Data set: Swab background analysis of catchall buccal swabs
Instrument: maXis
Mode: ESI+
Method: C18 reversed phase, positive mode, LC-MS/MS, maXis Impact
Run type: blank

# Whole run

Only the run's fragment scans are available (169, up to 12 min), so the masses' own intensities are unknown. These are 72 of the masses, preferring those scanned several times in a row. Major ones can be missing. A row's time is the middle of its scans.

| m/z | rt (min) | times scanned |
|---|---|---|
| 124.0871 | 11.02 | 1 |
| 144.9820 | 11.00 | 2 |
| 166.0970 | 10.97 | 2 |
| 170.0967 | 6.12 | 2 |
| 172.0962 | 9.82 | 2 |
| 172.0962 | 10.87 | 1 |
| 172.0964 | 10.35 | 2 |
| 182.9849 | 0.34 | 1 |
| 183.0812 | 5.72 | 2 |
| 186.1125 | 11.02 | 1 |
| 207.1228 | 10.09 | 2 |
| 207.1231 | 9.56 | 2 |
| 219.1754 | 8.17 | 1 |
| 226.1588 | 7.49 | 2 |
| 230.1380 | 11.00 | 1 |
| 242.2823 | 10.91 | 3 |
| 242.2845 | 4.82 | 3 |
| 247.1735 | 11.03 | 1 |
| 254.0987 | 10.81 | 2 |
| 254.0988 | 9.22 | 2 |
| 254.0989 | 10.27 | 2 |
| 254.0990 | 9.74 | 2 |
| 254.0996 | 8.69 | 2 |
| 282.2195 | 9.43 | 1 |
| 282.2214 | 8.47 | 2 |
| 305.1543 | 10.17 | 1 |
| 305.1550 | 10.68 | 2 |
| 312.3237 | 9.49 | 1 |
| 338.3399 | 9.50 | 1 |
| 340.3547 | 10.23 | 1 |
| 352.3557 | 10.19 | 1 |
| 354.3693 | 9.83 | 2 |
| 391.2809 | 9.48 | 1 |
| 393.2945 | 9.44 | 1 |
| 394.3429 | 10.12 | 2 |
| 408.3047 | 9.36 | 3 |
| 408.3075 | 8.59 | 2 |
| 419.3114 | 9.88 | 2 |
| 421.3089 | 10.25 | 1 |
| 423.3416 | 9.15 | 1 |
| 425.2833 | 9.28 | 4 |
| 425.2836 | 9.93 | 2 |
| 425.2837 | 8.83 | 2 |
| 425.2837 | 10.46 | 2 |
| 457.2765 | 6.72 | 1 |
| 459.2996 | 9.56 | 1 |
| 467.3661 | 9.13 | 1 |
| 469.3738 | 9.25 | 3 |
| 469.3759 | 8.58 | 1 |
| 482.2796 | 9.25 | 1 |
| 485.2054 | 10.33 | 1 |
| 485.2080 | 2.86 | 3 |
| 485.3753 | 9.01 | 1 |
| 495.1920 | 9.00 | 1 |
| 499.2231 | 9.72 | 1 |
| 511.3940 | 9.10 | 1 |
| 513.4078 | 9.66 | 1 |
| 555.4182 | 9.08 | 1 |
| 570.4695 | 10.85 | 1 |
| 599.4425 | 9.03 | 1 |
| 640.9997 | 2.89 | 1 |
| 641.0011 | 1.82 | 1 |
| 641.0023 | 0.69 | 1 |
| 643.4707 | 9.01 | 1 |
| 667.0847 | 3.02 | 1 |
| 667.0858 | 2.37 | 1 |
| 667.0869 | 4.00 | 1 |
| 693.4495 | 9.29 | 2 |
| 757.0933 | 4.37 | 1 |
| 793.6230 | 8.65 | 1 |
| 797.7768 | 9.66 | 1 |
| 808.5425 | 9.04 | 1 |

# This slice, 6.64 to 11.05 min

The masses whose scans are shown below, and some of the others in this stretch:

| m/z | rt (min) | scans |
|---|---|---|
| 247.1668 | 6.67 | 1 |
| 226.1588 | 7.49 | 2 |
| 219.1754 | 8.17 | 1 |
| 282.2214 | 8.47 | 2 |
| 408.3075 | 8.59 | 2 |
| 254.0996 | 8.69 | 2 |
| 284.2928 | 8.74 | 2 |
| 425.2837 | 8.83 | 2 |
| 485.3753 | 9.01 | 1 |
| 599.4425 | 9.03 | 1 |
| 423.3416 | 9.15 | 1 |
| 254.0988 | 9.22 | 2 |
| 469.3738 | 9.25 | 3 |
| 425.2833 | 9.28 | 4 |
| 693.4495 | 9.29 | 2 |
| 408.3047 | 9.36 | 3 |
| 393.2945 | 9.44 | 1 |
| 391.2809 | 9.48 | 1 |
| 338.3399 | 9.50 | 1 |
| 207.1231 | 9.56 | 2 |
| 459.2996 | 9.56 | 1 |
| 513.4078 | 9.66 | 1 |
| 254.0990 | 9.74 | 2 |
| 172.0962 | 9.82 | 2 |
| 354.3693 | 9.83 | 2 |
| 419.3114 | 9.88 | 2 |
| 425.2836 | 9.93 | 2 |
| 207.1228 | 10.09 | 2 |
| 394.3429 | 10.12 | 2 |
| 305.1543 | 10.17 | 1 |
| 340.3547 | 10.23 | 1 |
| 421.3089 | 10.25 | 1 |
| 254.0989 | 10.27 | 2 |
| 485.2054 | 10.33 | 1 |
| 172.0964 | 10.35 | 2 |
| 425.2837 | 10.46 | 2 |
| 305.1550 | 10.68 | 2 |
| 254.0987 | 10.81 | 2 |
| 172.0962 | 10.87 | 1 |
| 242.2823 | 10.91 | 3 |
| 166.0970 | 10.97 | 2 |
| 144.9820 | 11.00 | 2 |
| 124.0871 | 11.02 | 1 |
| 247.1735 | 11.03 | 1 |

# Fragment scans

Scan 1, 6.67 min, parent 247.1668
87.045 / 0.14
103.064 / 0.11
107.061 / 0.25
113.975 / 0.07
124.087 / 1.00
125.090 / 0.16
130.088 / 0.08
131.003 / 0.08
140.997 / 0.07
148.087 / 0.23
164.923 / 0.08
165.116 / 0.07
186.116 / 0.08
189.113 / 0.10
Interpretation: Ion formula probably C12H19N6+. A better scan would help confirm this.
Annotated peaks:
  189.113 C10H13N4+
  148.087 C8H10N3+
  124.087 C6H10N3+
  107.061 C6H7N2+

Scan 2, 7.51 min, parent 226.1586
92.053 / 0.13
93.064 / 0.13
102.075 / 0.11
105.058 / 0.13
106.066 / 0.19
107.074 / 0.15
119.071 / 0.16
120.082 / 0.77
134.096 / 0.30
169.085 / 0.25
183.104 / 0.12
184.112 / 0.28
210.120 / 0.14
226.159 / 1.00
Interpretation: Ion formula probably C16H20N+.

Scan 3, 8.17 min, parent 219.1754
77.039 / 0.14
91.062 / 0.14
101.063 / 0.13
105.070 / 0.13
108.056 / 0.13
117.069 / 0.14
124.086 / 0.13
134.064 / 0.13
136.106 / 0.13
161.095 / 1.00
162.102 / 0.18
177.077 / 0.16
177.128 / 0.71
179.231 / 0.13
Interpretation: Ion formula probably C15H23O+.
Annotated peaks:
  177.128 C12H17O+
  161.095 C11H13O+
  117.069 C9H9+
  105.070 C8H9+
  77.039 C6H5+

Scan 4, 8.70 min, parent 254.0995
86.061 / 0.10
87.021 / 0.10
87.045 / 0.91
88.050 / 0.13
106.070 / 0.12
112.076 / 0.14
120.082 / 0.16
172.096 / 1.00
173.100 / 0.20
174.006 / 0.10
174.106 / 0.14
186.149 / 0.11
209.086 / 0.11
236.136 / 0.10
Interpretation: Ion formula probably C10H17NNaO5+.
Annotated peaks:
  120.082 C8H10N+
  112.076 C6H10NO+
  87.045 C4H7O2+
  86.061 C4H8NO+
Structure candidates for C10H17NO5 [M+Na]+, most likely first:
  2-[acetyl(2-acetyloxyethyl)amino]ethyl acetate, CC(=O)OCCN(CCOC(C)=O)C(C)=O (0.38)
  not listed (0.62)

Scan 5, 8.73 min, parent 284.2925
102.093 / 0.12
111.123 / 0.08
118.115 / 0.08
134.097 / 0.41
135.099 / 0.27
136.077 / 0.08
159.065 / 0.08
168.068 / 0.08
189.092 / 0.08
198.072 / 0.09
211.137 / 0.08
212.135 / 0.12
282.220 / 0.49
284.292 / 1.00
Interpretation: Ion formula probably C18H38NO+. A better scan would help confirm this.

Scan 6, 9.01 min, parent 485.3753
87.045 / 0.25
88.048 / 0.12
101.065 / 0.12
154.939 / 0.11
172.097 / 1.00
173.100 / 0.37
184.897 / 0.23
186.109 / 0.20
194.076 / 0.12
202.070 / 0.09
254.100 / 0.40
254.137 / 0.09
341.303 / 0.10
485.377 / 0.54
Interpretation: Candidate ion formulas, none certain: C27H53N2O3S+ 0.09. Fragments with one fitting formula: 87.045 C4H7O2+.

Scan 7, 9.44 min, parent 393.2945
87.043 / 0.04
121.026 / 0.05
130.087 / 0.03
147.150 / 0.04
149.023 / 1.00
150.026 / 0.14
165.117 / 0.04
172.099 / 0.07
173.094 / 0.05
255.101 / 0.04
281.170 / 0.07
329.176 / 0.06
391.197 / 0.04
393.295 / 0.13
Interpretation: Ion formula probably C24H39O4+. What was isolated is the M+2 isotope of that ion.

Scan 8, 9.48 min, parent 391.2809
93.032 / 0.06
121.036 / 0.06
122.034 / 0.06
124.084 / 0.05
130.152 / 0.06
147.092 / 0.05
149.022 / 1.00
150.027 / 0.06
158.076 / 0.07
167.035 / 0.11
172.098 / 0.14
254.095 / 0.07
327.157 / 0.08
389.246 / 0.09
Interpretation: C24H39O4+; most likely C24H38O4 as [M+H]+. No structure assigned.
Annotated peaks:
  167.035 C8H7O4+
  149.022 C8H5O3+
  93.032 C6H5O+

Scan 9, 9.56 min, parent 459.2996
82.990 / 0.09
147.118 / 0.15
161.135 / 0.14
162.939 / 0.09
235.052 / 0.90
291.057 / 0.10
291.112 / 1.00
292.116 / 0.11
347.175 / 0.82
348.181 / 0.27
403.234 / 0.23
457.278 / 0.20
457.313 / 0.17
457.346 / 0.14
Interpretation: Tentatively Bialamicol, C=CCc1cc(-c2cc(CC=C)c(O)c(CN(CC)CC)c2)cc(CN(CC)CC)c1O (C28H40N2O2, [M+Na]+).
Annotated peaks:
  403.234 C24H32N2NaO2+
  347.175 C20H24N2NaO2+
  291.112 C16H16N2NaO2+
  147.118 C11H15+
Structure candidates for C28H40N2O2 [M+Na]+, most likely first:
  Bialamicol, C=CCc1cc(-c2cc(CC=C)c(O)c(CN(CC)CC)c2)cc(CN(CC)CC)c1O (0.58)
  not listed (0.42)

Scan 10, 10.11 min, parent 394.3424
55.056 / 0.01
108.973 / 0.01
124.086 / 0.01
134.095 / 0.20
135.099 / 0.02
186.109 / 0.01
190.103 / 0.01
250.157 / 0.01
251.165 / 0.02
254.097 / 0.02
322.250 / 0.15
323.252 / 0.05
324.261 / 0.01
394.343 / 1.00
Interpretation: [M+H]+ of C28H43N; a weak lead is DODPA, CC(C)(C)CC(C)(C)c1ccc(Nc2ccc(C(C)(C)CC(C)(C)C)cc2)cc1 or something close to it. A better scan would help confirm this.
Annotated peaks:
  394.343 precursor
  322.250 C23H32N+
  134.095 C9H12N+
Structure candidates for C28H43N [M+H]+, most likely first:
  DODPA, CC(C)(C)CC(C)(C)c1ccc(Nc2ccc(C(C)(C)CC(C)(C)C)cc2)cc1 (0.39)
  CCC(C)CC(C)(C)c1ccc(Nc2ccc(C(C)(C)CC(C)(C)C)cc2)cc1 (0.05)
  not listed (0.56)

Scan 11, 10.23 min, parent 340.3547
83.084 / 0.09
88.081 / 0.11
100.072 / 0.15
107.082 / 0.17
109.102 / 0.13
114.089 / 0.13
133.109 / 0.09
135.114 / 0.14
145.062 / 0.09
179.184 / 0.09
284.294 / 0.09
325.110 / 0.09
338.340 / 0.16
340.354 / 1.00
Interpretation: Ion formula probably C22H46NO+. A better scan would help confirm this.

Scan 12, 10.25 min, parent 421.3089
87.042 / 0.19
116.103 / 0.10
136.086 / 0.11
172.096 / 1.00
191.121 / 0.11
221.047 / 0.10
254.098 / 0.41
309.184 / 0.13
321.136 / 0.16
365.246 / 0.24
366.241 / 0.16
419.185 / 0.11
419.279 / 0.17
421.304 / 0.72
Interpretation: Mass differences fit C4H8 to 365.246. Fragments with one fitting formula: 87.042 C4H7O2+.

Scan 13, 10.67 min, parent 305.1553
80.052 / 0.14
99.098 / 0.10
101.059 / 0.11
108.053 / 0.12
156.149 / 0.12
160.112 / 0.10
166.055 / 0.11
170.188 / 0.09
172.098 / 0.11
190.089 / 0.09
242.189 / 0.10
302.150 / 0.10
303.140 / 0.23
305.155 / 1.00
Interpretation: Not annotated.

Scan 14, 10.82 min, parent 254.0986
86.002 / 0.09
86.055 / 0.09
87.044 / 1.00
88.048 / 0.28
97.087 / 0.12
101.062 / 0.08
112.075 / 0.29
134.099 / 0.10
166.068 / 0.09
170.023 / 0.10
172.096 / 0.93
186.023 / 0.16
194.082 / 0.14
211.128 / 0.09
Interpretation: C10H17NNaO5+; most likely C10H17NO5 as [M+Na]+. No structure assigned. A better scan would help confirm this.
Annotated peaks:
  194.082 C10H12NO3+
  87.044 C4H7O2+
Structure candidates for C10H17NO5 [M+Na]+, most likely first:
  2-[acetyl(2-acetyloxyethyl)amino]ethyl acetate, CC(=O)OCCN(CCOC(C)=O)C(C)=O (0.37)
  not listed (0.63)

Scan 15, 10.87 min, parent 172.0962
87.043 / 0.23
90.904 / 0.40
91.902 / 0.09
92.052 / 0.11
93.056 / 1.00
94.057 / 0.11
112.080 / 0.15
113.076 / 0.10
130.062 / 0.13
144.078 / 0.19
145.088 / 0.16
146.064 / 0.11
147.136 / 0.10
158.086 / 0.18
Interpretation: Ion formula probably C8H14NO3+.
Annotated peaks:
  145.088 C7H13O3+
  93.056 C3H9O3+
  87.043 C4H7O2+

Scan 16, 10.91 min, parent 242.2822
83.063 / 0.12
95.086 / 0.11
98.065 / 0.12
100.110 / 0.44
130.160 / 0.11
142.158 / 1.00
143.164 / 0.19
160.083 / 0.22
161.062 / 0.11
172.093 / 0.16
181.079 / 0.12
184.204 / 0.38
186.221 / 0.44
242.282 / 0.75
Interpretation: Tentatively Tetrabutylammonium, CCCC[N+](CCCC)(CCCC)CCCC (C16H36N, [M]+).

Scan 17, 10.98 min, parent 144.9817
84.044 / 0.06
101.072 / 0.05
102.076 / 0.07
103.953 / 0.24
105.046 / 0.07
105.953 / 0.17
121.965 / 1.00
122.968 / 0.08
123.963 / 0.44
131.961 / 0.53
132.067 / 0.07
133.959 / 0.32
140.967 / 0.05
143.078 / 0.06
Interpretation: Reads as inorganic or metal-containing ion.

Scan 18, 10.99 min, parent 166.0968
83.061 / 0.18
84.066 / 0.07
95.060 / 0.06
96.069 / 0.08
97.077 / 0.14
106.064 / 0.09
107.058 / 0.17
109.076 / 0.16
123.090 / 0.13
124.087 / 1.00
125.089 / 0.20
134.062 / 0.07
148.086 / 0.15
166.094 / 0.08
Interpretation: Ion formula probably C8H12N3O+.
Annotated peaks:
  148.086 C8H10N3+
  124.087 C6H10N3+
  123.090 C7H11N2+
  109.076 C6H9N2+
  106.064 C7H8N+
  97.077 C5H9N2+
  95.060 C5H7N2+
  83.061 C4H7N2+
Structure candidates for C8H11N3O [M+H]+, most likely first:
  CC(=O)Nc1cc(C)cc(N)n1 (in silico) (0.05)
  CC(=O)Nc1nc(N)ccc1C (in silico) (0.04)
  CC(=O)Nc1ccc(C)c(N)n1 (in silico) (0.03)
  not listed (0.88)

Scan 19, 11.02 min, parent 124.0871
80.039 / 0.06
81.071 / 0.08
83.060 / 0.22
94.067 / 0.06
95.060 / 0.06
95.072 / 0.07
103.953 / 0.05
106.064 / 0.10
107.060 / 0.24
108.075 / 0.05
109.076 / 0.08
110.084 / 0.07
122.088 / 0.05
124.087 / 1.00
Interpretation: Ion formula probably C6H10N3+.

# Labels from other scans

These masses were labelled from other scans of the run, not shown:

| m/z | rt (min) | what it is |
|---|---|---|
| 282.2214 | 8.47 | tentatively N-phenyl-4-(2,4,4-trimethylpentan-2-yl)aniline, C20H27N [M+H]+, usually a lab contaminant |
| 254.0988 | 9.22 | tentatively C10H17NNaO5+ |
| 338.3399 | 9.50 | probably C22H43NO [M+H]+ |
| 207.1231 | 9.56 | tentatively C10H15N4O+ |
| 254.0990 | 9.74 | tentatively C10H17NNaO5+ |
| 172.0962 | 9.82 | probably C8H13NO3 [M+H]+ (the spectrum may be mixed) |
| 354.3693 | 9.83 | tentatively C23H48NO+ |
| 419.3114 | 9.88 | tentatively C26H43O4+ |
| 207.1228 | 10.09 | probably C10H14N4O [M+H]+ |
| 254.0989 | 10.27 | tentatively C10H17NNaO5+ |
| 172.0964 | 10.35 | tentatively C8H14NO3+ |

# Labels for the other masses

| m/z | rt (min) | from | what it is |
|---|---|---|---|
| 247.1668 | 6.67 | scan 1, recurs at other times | tentatively C12H19N6+ (perhaps background, or a peak's tail) |
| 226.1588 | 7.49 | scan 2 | tentatively C16H20N+ |
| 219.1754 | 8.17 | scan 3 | tentatively C15H23O+ |
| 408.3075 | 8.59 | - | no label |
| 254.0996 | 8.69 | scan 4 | tentatively C10H17NNaO5+ |
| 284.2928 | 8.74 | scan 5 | tentatively C18H38NO+ |
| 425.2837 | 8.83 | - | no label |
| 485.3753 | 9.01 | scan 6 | no label |
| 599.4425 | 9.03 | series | probably an ethoxylated polymer, one of a series with steps of C2H4O |
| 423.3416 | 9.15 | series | probably an ethoxylated polymer, one of a series with steps of C2H4O |
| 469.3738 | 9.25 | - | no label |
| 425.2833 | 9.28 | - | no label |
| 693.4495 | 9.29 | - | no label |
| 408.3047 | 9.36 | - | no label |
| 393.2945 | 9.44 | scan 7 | perhaps an isotope peak of C24H39O4+ |
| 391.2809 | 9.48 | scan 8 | probably C24H38O4 [M+H]+ |
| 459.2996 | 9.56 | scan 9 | tentatively Bialamicol, C28H40N2O2 [M+Na]+ |
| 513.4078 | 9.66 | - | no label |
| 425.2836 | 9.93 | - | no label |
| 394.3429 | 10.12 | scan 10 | tentatively DODPA or an isomer, C28H43N [M+H]+, usually a lab contaminant |
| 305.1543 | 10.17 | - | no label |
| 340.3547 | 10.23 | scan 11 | tentatively C22H46NO+ |
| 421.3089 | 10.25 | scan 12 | no label |
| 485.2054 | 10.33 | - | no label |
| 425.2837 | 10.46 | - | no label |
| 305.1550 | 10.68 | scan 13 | no label |
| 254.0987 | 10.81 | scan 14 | probably C10H17NO5 [M+Na]+ |
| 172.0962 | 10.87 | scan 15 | tentatively C8H14NO3+ |
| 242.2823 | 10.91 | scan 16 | tentatively Tetrabutylammonium, C16H36N [M]+, usually a lab contaminant |
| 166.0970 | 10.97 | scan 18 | tentatively C8H12N3O+ |
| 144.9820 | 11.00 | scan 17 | probably an inorganic or metal-containing ion |
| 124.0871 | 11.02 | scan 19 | tentatively C6H10N3+ |
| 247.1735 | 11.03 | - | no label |